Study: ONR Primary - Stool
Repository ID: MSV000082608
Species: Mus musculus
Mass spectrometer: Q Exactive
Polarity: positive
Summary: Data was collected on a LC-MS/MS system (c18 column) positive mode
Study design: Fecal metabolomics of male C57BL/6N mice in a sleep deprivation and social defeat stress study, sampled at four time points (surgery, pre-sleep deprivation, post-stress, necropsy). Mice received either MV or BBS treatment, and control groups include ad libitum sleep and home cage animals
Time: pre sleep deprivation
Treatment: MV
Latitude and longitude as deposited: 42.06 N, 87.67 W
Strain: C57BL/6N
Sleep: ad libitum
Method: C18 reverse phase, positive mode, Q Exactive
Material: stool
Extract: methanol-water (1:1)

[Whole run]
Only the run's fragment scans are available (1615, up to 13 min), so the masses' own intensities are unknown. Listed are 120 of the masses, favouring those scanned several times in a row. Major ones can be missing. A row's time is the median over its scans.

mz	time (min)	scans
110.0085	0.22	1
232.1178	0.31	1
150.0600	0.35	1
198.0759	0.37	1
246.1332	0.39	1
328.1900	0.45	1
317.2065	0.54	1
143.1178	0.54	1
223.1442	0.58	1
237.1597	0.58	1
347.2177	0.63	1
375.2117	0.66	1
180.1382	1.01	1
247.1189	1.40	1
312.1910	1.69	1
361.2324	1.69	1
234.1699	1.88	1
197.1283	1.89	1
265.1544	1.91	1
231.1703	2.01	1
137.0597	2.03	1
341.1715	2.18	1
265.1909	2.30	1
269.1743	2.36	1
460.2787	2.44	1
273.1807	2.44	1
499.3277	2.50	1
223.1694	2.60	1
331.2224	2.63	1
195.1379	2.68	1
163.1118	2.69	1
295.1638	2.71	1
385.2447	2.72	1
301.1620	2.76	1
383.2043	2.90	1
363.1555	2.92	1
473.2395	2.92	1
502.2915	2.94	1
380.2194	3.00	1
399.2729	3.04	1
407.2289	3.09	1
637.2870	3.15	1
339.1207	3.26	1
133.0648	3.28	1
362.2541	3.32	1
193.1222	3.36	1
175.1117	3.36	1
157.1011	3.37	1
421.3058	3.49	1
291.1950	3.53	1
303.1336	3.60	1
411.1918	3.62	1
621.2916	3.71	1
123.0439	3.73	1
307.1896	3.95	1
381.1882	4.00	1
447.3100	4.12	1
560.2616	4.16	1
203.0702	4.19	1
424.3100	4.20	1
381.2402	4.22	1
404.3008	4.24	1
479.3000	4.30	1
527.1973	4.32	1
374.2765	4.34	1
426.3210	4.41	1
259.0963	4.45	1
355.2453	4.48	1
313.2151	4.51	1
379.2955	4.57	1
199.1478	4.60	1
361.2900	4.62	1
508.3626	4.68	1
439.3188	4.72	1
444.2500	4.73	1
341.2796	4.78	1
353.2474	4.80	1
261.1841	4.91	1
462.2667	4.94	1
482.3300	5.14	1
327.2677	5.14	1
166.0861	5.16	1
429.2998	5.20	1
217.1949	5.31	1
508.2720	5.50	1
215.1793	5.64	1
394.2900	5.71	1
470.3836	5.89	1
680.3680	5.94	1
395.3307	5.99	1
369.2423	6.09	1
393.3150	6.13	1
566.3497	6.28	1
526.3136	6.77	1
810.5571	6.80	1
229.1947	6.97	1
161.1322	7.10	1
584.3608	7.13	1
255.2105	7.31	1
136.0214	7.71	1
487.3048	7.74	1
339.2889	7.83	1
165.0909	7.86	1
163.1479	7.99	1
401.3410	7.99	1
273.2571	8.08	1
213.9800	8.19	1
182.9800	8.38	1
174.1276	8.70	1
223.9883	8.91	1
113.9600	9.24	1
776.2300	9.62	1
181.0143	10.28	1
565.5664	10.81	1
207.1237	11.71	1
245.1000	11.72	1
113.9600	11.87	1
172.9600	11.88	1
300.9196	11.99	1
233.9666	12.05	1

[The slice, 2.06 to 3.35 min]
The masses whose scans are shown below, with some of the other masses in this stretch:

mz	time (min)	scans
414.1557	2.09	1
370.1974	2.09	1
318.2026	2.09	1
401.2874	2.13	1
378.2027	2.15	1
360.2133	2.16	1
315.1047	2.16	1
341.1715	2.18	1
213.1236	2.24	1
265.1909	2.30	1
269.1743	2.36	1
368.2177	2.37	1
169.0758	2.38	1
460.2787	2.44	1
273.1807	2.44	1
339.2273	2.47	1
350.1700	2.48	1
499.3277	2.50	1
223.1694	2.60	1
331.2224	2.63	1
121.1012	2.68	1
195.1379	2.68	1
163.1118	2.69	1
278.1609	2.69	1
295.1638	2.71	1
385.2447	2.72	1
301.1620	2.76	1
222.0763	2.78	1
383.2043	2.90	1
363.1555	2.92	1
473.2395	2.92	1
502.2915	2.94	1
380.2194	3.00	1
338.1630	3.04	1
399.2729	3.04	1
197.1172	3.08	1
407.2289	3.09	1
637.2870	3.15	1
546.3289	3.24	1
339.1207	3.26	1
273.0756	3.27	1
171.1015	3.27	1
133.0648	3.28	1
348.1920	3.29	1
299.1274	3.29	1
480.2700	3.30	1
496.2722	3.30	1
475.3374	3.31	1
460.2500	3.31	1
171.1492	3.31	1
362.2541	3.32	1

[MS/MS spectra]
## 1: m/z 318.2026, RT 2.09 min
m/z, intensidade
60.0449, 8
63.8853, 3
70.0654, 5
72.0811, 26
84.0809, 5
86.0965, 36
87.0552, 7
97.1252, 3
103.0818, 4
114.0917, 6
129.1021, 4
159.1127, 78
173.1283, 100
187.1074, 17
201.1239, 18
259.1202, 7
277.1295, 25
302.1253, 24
C14H28N3O5+; most likely C14H27N3O5 as [M+H]+. No structure assigned. Confidence 0.97.
Candidates for C14H27N3O5 [M+H]+, with the chance of each:
- Ser-Val-Ile, CCC(C)C(NC(=O)C(NC(=O)C(N)CO)C(C)C)C(=O)O, p=0.20
- Ser-Val-Leu, CC(C)CC(NC(=O)C(NC(=O)C(N)CO)C(C)C)C(=O)O, p=0.15
- Ser-Leu-Val, CC(C)CC(NC(=O)C(N)CO)C(=O)NC(C(=O)O)C(C)C, p=0.07
- something else, p=0.58
Fragment ions:
- 201.1239 C9H17N2O3+
- 187.1074 C8H15N2O3+
- 173.1283 C8H17N2O2+
- 159.1127 C7H15N2O2+
- 114.0917 C6H12NO+
- 87.0552 C3H7N2O+
- 86.0965 C5H12N+
- 84.0809 C5H10N+
- 72.0811 C4H10N+
- 70.0654 C4H8N+
- 60.0449 C2H6NO+

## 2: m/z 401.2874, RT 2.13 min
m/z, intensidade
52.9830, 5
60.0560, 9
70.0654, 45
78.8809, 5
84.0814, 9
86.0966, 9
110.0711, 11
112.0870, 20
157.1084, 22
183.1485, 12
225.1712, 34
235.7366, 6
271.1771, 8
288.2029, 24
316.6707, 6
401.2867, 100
Tentatively Arg-Ile-Ile, CCC(C)C(NC(=O)C(NC(=O)C(N)CCCN=C(N)N)C(C)CC)C(=O)O or a related isomer (C18H36N6O4, [M+H]+). Confidence 0.52. Likely class: Polypeptides.
Candidates for C18H36N6O4 [M+H]+, with the chance of each:
- Arg-Ile-Ile, CCC(C)C(NC(=O)C(NC(=O)C(N)CCCN=C(N)N)C(C)CC)C(=O)O, p=0.10
- Arg-Leu-Leu, CC(C)CC(NC(=O)C(CC(C)C)NC(=O)C(N)CCCN=C(N)N)C(=O)O, p=0.05
- Arg-Leu-Ile, CCC(C)C(NC(=O)C(CC(C)C)NC(=O)C(N)CCCN=C(N)N)C(=O)O, p=0.04
- something else, p=0.81
Fragment ions:
- 401.2867 precursor
- 288.2029 C12H26N5O3+
- 271.1771 C12H23N4O3+
- 225.1712 C11H21N4O+
- 183.1485 C10H19N2O+
- 157.1084 C6H13N4O+
- 112.0870 C5H10N3+
- 110.0711 C5H8N3+
- 86.0966 C5H12N+
- 84.0814 C5H10N+
- 70.0654 C4H8N+

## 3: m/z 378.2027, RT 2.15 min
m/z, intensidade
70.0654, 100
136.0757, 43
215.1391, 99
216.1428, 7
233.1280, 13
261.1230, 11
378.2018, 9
Tentatively Tyr-Pro-Val, CC(C)C(NC(=O)C1CCCN1C(=O)C(N)Cc1ccc(O)cc1)C(=O)O or a related isomer (C19H27N3O5, [M+H]+). Confidence 0.70.
Fragment ions:
- 378.2018 precursor
- 261.1230 C14H17N2O3+
- 233.1280 C13H17N2O2+
- 215.1391 C10H19N2O3+
- 136.0757 C8H10NO+
- 70.0654 C4H8N+

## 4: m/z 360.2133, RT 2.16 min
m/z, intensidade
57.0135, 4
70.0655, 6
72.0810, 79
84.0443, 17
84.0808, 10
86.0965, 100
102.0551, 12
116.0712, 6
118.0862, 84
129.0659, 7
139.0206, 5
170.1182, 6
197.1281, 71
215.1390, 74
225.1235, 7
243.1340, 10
Tentatively Glu-Ile-Val, CCC(C)C(NC(=O)C(N)CCC(=O)O)C(=O)NC(C(=O)O)C(C)C or a related isomer (C16H29N3O6, [M+H]+). Confidence 0.52.
Candidates for C16H29N3O6 [M+H]+, with the chance of each:
- Glu-Ile-Val, CCC(C)C(NC(=O)C(N)CCC(=O)O)C(=O)NC(C(=O)O)C(C)C, p=0.34
- Glu-Leu-Val, CC(C)CC(NC(=O)C(N)CCC(=O)O)C(=O)NC(C(=O)O)C(C)C, p=0.09
- something else, p=0.57
Fragment ions:
- 243.1340 C11H19N2O4+
- 225.1235 C11H17N2O3+
- 215.1390 C10H19N2O3+
- 197.1281 C10H17N2O2+
- 170.1182 C9H16NO2+
- 129.0659 C5H9N2O2+
- 118.0862 C5H12NO2+
- 116.0712 C5H10NO2+
- 102.0551 C4H8NO2+
- 86.0965 C5H12N+
- 84.0808 C5H10N+
- 84.0443 C4H6NO+
- 72.0810 C4H10N+
- 70.0655 C4H8N+

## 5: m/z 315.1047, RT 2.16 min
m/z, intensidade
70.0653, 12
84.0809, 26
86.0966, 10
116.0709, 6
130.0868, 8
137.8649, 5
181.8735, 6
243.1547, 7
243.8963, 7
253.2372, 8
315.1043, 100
Low-mass fragments fit 116.0709 C5H10NO2+, 86.0966 C5H12N+, 84.0809 C5H10N+, 70.0653 C4H8N+.

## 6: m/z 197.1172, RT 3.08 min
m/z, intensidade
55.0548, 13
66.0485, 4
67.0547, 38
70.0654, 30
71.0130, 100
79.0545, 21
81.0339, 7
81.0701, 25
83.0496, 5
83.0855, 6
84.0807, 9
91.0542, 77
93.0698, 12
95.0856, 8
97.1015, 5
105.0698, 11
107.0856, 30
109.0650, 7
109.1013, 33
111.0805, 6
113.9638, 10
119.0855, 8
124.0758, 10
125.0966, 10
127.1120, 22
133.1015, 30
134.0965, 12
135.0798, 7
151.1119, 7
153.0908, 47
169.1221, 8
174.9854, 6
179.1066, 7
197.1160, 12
Losses from the precursor: CH2O2 + H2O to 133.1015. Low-mass fragments fit 169.1221 C10H17O2+, 151.1119 C10H15O+, 134.0965 C9H12N+, 133.1015 C10H13+, 127.1120 C8H15O+, 125.0966 C8H13O+, 124.0758 C7H10NO+, 119.0855 C9H11+, 111.0805 C7H11O+, 109.1013 C8H13+, 109.0650 C7H9O+, 107.0856 C8H11+, 105.0698 C8H9+, 97.1015 C7H13+, 95.0856 C7H11+, 93.0698 C7H9+, 91.0542 C7H7+, 83.0855 C6H11+, 83.0496 C5H7O+, 81.0701 C6H9+, 81.0339 C5H5O+, 79.0545 C6H7+, 71.0130 C3H3O2+, 67.0547 C5H7+, 55.0548 C4H7+.

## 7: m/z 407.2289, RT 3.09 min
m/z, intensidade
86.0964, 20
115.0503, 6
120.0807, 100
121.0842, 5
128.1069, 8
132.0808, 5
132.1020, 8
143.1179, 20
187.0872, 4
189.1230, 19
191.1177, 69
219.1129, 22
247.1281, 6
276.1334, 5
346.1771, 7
C20H31N4O5+; most likely C20H30N4O5 as [M+H]+. No structure assigned. Confidence 0.98. Likely class: Polypeptides.
Candidates for C20H30N4O5 [M+H]+, with the chance of each:
- CCC(C)C(NC(=O)CNC(=O)C(Cc1ccccc1)NC(=O)C(C)N)C(=O)O (in silico), p=0.10
- CC(C)CC(NC(=O)CNC(=O)C(Cc1ccccc1)NC(=O)C(C)N)C(=O)O (in silico), p=0.03
- something else, p=0.87
Fragment ions:
- 276.1334 C14H18N3O3+
- 247.1281 C10H19N2O5+
- 219.1129 C12H15N2O2+
- 191.1177 C11H15N2O+
- 189.1230 C8H17N2O3+
- 187.0872 C11H11N2O+
- 143.1179 C7H15N2O+
- 132.1020 C6H14NO2+
- 132.0808 C9H10N+
- 128.1069 C7H14NO+
- 120.0807 C8H10N+
- 115.0503 C4H7N2O2+
- 86.0964 C5H12N+

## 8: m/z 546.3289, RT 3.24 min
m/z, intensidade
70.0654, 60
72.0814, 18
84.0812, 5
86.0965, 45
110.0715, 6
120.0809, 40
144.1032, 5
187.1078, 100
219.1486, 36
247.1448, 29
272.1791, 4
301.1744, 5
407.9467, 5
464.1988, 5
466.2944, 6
C28H44N5O6+; most likely C28H43N5O6 as [M+H]+. No structure assigned. Confidence 0.89.
Fragment ions:
- 247.1448 C14H19N2O2+
- 219.1486 C13H19N2O+
- 187.1078 C8H15N2O3+
- 120.0809 C8H10N+
- 110.0715 C5H8N3+
- 86.0965 C5H12N+
- 84.0812 C5H10N+
- 72.0814 C4H10N+
- 70.0654 C4H8N+

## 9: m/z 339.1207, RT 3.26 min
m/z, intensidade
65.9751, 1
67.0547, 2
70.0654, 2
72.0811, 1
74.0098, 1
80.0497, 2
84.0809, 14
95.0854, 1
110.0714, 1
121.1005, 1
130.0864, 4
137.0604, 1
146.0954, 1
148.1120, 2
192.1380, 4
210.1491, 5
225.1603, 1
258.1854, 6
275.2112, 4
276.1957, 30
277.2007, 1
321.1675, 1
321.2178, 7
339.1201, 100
Low-mass fragments fit 148.1120 C10H14N+, 130.0864 C6H12NO2+, 84.0809 C5H10N+, 80.0497 C5H6N+, 70.0654 C4H8N+, 67.0547 C5H7+.

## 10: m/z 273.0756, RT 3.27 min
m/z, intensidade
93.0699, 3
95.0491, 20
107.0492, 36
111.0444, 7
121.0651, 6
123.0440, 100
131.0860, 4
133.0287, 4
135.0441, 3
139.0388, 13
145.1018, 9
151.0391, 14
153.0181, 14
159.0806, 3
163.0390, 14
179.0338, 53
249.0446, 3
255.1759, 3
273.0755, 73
Tentatively BIDD:ER0071, O=C1c2c(O)cc(O)cc2OCC1c1ccc(O)cc1 or a related isomer (C15H12O5, [M+H]+). Confidence 0.51. Likely class: Isoflavonoids.
Candidates for C15H12O5 [M+H]+, with the chance of each:
- BIDD:ER0071, O=C1c2c(O)cc(O)cc2OCC1c1ccc(O)cc1, p=0.30
- 6-Hydroxydihydrodaidzein, O=C1c2cc(O)c(O)cc2OCC1c1ccc(O)cc1, p=0.18
- 8-Hydroxydihydrodaidzein, O=C1c2ccc(O)c(O)c2OCC1c1ccc(O)cc1, p=0.05
- 7,8-dihydroxy-3-(4-hydroxyphenyl)-3,4-dihydrochromen-2-one, O=C1Oc2c(ccc(O)c2O)CC1c1ccc(O)cc1, p=0.04
- something else, p=0.43
Fragment ions:
- 273.0755 precursor
- 179.0338 C9H7O4+ (C6H6O lost)
- 163.0390 C9H7O3+
- 153.0181 C7H5O4+
- 151.0391 C8H7O3+
- 139.0388 C7H7O3+
- 123.0440 C7H7O2+
- 121.0651 C8H9O+
- 111.0444 C6H7O2+
- 107.0492 C7H7O+
- 95.0491 C6H7O+

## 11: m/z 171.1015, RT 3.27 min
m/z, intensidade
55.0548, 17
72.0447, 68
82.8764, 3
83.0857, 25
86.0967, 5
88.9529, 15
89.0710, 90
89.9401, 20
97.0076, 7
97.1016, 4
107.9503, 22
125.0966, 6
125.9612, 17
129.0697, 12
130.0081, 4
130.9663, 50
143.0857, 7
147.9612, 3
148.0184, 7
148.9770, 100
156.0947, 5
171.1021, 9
The ion is C9H15O3+. Much of the strong signal is not assigned to this ion.

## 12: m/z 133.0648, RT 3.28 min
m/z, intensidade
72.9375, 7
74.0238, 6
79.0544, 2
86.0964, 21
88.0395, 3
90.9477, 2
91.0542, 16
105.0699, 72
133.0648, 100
Losses from the precursor: CO to 105.0699, C2H2O to 91.0542. Low-mass fragments fit 105.0699 C8H9+, 91.0542 C7H7+, 86.0964 C5H12N+.

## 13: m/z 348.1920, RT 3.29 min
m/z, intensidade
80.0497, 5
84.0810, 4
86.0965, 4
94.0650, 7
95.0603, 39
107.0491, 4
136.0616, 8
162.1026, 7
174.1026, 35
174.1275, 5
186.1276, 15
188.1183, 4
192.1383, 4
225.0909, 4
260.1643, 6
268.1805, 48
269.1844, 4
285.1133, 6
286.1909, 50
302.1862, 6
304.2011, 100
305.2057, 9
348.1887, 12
Candidate ion formulas, none certain: C18H26N3O4+, score 0.52. If right, neutral C18H25N3O4, [M+H]+. Under C18H26N3O4+: fragments: 304.2011 C17H26N3O2+, 302.1862 C17H24N3O2+, 286.1909 C17H24N3O+, 268.1805 C17H22N3+, 260.1643 C16H22NO2+, 225.0909 C15H13O2+, 186.1276 C13H16N+, 174.1275 C12H16N+, 174.1026 C10H12N3+, 162.1026 C9H12N3+, 107.0491 C7H7O+, 95.0603 C5H7N2+, 94.0650 C6H8N+, 84.0810 C5H10N+, 80.0497 C5H6N+.

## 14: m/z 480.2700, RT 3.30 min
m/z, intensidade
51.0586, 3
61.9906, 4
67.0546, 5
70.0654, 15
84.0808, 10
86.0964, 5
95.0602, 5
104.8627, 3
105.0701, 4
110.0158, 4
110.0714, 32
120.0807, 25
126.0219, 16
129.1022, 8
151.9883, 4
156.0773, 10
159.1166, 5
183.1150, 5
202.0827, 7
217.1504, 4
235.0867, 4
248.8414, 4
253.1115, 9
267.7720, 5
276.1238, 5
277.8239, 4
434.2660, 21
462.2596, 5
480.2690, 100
Ion formula probably C24H38N3O7+. Confidence 0.56.
Fragment ions:
- 480.2690 precursor
- 462.2596 C24H36N3O6+ (H2O lost)
- 434.2660 C23H36N3O5+ (CH2O2 lost)
- 276.1238 C15H18NO4+
- 235.0867 C15H11N2O+
- 202.0827 C7H12N3O4+
- 159.1166 C12H15+
- 156.0773 C6H10N3O2+
- 129.1022 C6H13N2O+
- 120.0807 C8H10N+
- 110.0714 C5H8N3+
- 105.0701 C8H9+
- 95.0602 C5H7N2+
- 86.0964 C5H12N+
- 84.0808 C5H10N+
- 70.0654 C4H8N+
- 67.0546 C5H7+

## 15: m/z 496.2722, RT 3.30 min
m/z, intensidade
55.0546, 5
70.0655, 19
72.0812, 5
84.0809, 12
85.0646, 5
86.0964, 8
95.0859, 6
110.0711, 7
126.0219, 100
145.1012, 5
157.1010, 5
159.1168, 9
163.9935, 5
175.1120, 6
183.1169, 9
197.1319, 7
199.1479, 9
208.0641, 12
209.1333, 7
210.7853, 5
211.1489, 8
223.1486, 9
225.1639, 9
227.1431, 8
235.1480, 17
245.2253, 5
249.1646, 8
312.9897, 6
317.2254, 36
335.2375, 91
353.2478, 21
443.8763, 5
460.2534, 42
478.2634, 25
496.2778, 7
Tentatively 7-oxo-taurodeoxycholate, CC(CCC(=O)NCCS(=O)(=O)O)C1CCC2C3C(=O)CC4CC(O)CCC4(C)C3CC(O)C12C or a related isomer (C26H43NO7S, [M+H-H2O]+). Confidence 0.52. Likely class: Steroids and steroid derivatives.
Candidates, with the chance of each:
- 7-oxo-taurodeoxycholate, CC(CCC(=O)NCCS(=O)(=O)O)C1CCC2C3C(=O)CC4CC(O)CCC4(C)C3CC(O)C12C as [M+H-H2O]+, p=0.28
- CC(CCC(=O)NCCS(=O)(=O)O)C1CCC2C3=CCC4CC(O)CCC4(C)C3CC(=O)C21C as [M+H]+ (in silico), p=0.09
- something else, p=0.63
Fragment ions:
- 496.2778 precursor
- 478.2634 C26H40NO5S+ (H2O lost)
- 353.2478 C24H33O2+
- 335.2375 C24H31O+
- 317.2254 C24H29+
- 249.1646 C19H21+
- 245.2253 C18H29+
- 235.1480 C18H19+
- 227.1431 C16H19O+
- 225.1639 C17H21+
- 223.1486 C17H19+
- 211.1489 C16H19+
- 209.1333 C16H17+
- 208.0641 C7H14NO4S+
- 199.1479 C15H19+
- 197.1319 C15H17+
- 183.1169 C14H15+
- 175.1120 C12H15O+
- 159.1168 C12H15+
- 157.1010 C12H13+
- 145.1012 C11H13+
- 126.0219 C2H8NO3S+
- 95.0859 C7H11+
- 86.0964 C5H12N+
- 85.0646 C5H9O+
- 84.0809 C5H10N+
- 72.0812 C4H10N+
- 70.0655 C4H8N+
- 55.0546 C4H7+

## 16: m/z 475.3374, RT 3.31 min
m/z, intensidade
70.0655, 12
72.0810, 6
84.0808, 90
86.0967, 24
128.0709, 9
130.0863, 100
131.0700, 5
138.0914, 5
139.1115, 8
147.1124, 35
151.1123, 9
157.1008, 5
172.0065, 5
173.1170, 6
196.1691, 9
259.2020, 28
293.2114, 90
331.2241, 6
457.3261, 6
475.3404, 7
Low-mass fragments fit 173.1170 C9H17O3+, 157.1008 C12H13+, 151.1123 C10H15O+, 147.1124 C6H15N2O2+, 139.1115 C9H15O+, 130.0863 C6H12NO2+, 128.0709 C6H10NO2+, 86.0967 C5H12N+, 84.0808 C5H10N+, 72.0810 C4H10N+, 70.0655 C4H8N+. Candidate ion formulas, none certain: C25H43N6O3+, score 0.13.

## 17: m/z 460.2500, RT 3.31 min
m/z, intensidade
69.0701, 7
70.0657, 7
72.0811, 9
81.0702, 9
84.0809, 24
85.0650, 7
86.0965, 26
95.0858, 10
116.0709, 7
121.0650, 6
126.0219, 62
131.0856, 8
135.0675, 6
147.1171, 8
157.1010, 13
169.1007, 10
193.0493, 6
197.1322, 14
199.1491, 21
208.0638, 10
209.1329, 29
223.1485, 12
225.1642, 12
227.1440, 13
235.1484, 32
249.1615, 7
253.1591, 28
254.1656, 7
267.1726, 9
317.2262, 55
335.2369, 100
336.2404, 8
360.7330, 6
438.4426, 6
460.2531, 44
Ion formula probably C26H38NO4S+. Confidence 0.53.
Fragment ions:
- 460.2531 precursor
- 335.2369 C24H31O+
- 317.2262 C24H29+
- 253.1591 C18H21O+
- 235.1484 C18H19+
- 225.1642 C17H21+
- 223.1485 C17H19+
- 209.1329 C16H17+
- 208.0638 C7H14NO4S+
- 197.1322 C15H17+
- 193.0493 C10H9O4+
- 169.1007 C13H13+
- 157.1010 C12H13+
- 147.1171 C11H15+
- 131.0856 C10H11+
- 126.0219 C2H8NO3S+
- 121.0650 C8H9O+
- 116.0709 C5H10NO2+
- 95.0858 C7H11+
- 86.0965 C5H12N+
- 85.0650 C5H9O+
- 84.0809 C5H10N+
- 81.0702 C6H9+
- 72.0811 C4H10N+
- 70.0657 C4H8N+
- 69.0701 C5H9+

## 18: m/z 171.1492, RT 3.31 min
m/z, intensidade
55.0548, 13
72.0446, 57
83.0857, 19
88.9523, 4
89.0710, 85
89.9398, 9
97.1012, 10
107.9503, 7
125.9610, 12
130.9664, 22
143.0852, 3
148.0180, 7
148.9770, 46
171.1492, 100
Tentatively 3-Cyclohexyl-1,1-dimethylurea, CN(C)C(=O)NC1CCCCC1 (C9H18N2O, [M+H]+). Confidence 0.59.
Candidates for C9H18N2O [M+H]+, with the chance of each:
- 3-Cyclohexyl-1,1-dimethylurea, CN(C)C(=O)NC1CCCCC1, p=0.59
- something else, p=0.41
Fragment ions:
- 171.1492 precursor
- 97.1012 C7H13+ (C2H6N2O lost)
- 89.0710 C3H9N2O+ (C6H10 lost)
- 83.0857 C6H11+ (C3H8N2O lost)
- 72.0446 C3H6NO+ (C6H13N lost)
- 55.0548 C4H7+

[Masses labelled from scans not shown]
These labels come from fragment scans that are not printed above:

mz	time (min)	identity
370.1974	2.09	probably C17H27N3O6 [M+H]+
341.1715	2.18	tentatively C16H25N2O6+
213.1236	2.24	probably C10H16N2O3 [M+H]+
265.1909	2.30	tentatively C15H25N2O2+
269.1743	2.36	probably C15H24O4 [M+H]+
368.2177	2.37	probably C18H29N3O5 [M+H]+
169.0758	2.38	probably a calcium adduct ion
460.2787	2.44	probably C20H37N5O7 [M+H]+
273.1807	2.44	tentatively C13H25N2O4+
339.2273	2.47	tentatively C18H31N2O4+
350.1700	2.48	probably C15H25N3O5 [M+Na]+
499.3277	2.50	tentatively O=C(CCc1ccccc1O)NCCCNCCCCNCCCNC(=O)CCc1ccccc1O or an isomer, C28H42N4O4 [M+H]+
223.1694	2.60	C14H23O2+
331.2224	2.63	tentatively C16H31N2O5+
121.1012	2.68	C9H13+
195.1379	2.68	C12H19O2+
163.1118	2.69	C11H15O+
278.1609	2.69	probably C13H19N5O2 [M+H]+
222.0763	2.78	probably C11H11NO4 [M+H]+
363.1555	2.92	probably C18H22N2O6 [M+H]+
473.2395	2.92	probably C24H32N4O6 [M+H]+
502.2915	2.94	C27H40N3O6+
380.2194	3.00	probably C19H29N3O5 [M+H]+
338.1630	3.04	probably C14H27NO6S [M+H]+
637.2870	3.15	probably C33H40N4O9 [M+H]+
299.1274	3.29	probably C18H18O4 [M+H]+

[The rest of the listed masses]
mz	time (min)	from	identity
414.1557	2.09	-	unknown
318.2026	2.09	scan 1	probably C14H27N3O5 [M+H]+
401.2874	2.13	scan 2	tentatively Arg-Ile-Ile or an isomer, C18H36N6O4 [M+H]+
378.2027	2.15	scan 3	tentatively Tyr-Pro-Val or an isomer, C19H27N3O5 [M+H]+
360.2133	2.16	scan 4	tentatively Glu-Ile-Val or an isomer, C16H29N3O6 [M+H]+
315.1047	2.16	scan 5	unknown
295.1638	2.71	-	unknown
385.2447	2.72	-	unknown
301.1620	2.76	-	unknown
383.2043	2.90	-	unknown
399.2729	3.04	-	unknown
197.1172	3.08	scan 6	unknown
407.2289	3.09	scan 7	probably C20H30N4O5 [M+H]+
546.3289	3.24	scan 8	probably C28H43N5O6 [M+H]+
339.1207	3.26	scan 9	unknown
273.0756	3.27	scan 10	tentatively BIDD:ER0071 or an isomer, C15H12O5 [M+H]+
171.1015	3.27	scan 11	probably C9H15O3+ (the spectrum may be mixed)
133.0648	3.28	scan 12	unknown
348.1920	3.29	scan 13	unknown
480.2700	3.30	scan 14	tentatively C24H38N3O7+
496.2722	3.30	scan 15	tentatively 7-oxo-taurodeoxycholate or an isomer, C26H43NO7S [M+H-H2O]+
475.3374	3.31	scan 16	unknown
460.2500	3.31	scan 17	tentatively C26H38NO4S+
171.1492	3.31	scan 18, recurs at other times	tentatively 3-Cyclohexyl-1,1-dimethylurea, C9H18N2O [M+H]+ (perhaps background, or a peak's tail)
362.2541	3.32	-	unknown